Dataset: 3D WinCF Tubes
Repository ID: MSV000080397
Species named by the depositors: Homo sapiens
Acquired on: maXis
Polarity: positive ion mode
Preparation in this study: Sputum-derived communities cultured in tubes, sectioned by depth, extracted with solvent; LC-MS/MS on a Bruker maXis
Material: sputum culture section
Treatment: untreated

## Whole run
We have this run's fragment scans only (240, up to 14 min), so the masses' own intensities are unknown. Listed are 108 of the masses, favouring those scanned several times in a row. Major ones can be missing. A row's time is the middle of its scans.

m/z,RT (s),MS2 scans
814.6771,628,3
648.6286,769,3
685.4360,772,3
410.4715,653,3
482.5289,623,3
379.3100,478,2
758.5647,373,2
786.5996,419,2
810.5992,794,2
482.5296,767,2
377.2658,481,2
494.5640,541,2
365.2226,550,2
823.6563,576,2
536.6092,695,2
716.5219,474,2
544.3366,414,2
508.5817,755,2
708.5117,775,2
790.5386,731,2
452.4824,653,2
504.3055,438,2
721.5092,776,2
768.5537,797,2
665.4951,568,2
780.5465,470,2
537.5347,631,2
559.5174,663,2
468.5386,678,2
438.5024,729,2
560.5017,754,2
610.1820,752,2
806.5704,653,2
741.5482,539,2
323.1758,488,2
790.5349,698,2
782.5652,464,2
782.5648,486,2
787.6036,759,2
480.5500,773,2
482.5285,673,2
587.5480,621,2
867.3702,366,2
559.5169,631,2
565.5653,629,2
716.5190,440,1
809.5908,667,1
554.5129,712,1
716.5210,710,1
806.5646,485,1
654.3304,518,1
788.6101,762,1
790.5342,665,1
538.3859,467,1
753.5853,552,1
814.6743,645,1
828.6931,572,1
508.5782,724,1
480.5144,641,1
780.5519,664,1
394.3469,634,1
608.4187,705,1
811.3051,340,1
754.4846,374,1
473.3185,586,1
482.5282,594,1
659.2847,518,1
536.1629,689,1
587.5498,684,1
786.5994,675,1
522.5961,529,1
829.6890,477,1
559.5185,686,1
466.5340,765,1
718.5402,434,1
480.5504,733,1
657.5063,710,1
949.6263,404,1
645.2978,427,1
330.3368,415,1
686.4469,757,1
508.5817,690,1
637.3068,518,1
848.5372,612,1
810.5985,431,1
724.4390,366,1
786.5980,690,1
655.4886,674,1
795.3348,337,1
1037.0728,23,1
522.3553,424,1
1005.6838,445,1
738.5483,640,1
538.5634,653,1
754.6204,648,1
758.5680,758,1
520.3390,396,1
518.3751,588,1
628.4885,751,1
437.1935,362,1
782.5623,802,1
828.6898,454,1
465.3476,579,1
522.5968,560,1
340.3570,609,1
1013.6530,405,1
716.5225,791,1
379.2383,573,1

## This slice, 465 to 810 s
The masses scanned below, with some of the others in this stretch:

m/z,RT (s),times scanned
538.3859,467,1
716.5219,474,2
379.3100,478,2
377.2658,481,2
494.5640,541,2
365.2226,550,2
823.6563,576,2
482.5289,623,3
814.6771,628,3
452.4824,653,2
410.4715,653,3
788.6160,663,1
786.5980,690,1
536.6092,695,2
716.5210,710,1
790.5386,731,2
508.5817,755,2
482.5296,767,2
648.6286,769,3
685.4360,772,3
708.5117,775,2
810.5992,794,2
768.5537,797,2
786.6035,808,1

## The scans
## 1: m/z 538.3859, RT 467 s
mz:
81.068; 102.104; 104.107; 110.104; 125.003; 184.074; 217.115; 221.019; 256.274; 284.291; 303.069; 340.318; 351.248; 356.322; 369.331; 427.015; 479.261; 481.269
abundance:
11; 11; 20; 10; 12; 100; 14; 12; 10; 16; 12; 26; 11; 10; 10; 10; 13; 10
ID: Fragments are those of a lysophosphatidylcholine. Mass fits LPC 19:0, C27H56NO7P, as [M+H]+.
Peak formulas, by exact mass: m/z 340.318 C21H42NO2+; m/z 221.019 C7H10O6P+; m/z 104.107 C5H14NO+

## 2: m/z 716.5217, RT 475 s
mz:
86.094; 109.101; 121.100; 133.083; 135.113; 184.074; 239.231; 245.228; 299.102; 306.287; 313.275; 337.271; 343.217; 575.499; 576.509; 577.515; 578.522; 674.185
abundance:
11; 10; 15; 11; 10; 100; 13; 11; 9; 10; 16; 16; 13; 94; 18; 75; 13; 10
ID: Ion formula C39H75NO8P+; adduct and structure open. Estimated probability 0.99. Class: Glycerophospholipids.
Peak formulas, by exact mass: m/z 577.515 C37H69O4+; m/z 576.509 C33H71NO4P+; m/z 575.499 C37H67O4+; m/z 337.271 C21H37O3+; m/z 299.102 C14H20O5P+; m/z 121.100 C9H13+; m/z 109.101 C8H13+

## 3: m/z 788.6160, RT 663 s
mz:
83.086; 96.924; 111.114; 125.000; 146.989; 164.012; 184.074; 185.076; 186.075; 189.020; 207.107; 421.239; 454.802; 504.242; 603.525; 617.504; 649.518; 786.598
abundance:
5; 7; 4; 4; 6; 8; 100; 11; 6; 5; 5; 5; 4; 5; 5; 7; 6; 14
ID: phosphatidylcholine; PC 36:1; C44H86NO8P; [M+H]+.
Peak formulas, by exact mass: m/z 649.518 C36H74O7P+; m/z 186.075 C8H12NO4+; m/z 125.000 C2H6O4P+; m/z 83.086 C6H11+

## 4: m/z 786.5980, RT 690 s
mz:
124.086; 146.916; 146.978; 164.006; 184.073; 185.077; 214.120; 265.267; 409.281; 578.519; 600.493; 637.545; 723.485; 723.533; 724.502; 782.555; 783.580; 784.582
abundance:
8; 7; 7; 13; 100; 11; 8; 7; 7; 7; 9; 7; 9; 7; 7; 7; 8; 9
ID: Ion formula C44H85NO8P+; adduct and structure open. Estimated probability 0.90. Class: Glycerophospholipids.
Peak formulas, by exact mass: m/z 723.533 C42H76O7P+

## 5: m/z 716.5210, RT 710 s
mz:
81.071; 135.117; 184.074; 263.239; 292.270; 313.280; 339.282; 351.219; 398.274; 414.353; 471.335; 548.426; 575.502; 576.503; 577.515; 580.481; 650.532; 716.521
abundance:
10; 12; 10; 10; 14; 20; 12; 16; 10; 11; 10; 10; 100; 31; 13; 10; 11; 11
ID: Ion formula C39H75NO8P+; adduct and structure open. Estimated probability 0.98. Class: Glycerophospholipids.
Peak formulas, by exact mass: m/z 716.521 precursor; m/z 577.515 C37H69O4+; m/z 575.502 C37H67O4+; m/z 135.117 C10H15+

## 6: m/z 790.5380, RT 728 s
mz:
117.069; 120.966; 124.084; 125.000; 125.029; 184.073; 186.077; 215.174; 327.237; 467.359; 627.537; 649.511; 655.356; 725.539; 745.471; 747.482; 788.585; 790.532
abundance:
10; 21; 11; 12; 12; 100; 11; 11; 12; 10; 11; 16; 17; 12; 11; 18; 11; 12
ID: Best ion formula, uncertain: C45H77NO8P+. Estimated probability 0.74. Class: Glycerophospholipids.
Peak formulas, by exact mass: m/z 790.532 precursor; m/z 627.537 C41H71O4+; m/z 125.000 C2H6O4P+; m/z 117.069 C9H9+

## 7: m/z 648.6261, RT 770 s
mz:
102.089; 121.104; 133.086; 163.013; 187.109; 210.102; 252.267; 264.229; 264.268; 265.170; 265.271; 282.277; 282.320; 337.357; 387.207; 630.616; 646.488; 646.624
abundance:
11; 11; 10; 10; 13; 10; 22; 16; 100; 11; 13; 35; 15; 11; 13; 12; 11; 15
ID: Lipid: Cer 18:1;O2/24:1 (C42H81NO3, [M+H]+). Double-bond positions are not determined.
Peak formulas, by exact mass: m/z 630.616 C42H80NO2+ (loss of H2O); m/z 282.277 C18H36NO+; m/z 264.268 C18H34N+; m/z 264.229 C17H30NO+; m/z 252.267 C17H34N+

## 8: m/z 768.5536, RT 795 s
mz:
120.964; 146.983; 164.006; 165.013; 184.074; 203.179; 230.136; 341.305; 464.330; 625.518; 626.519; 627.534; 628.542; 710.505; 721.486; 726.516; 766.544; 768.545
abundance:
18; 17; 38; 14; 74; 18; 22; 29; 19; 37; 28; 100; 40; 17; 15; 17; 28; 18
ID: Ion formula C43H79NO8P+; adduct and structure open. Estimated probability 0.94. Class: Glycerophospholipids.
Peak formulas, by exact mass: m/z 710.505 C40H73NO7P+ (loss of C3H6O); m/z 628.542 C37H75NO4P+; m/z 627.534 C41H71O4+; m/z 464.330 C27H47NO3P+; m/z 341.305 C21H41O3+; m/z 203.179 C15H23+; m/z 146.983 C4H4O4P+

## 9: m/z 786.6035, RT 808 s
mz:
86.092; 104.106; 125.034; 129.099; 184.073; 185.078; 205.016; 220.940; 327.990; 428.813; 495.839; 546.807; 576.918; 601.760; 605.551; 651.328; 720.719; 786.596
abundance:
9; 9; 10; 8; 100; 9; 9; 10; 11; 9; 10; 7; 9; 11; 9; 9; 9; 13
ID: Lipid: PC 36:2 (C44H84NO8P, [M+H]+).
Peak formulas, by exact mass: m/z 786.596 precursor; m/z 605.551 C39H73O4+; m/z 104.106 C5H14NO+

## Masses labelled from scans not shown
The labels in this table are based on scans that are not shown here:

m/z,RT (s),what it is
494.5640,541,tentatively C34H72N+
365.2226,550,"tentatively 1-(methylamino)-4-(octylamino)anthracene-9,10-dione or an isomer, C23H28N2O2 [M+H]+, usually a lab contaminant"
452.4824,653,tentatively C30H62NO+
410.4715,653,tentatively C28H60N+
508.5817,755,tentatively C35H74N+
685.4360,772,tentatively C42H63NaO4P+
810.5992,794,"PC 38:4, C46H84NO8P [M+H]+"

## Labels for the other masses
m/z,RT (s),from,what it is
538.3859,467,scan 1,"LPC 19:0, C27H56NO7P [M+H]+"
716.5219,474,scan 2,C39H75NO8P+
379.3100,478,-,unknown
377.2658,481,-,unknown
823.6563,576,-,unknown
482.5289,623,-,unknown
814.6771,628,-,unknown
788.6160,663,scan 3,"PC 36:1, C44H86NO8P [M+H]+"
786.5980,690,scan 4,C44H85NO8P+
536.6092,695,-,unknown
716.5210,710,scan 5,C39H75NO8P+
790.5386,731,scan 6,tentatively C45H77NO8P+
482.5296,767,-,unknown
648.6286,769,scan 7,"Cer 18:1;O2/24:1, C42H81NO3 [M+H]+"
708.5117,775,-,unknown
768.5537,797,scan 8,C43H79NO8P+
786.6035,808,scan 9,"PC 36:2, C44H84NO8P [M+H]+"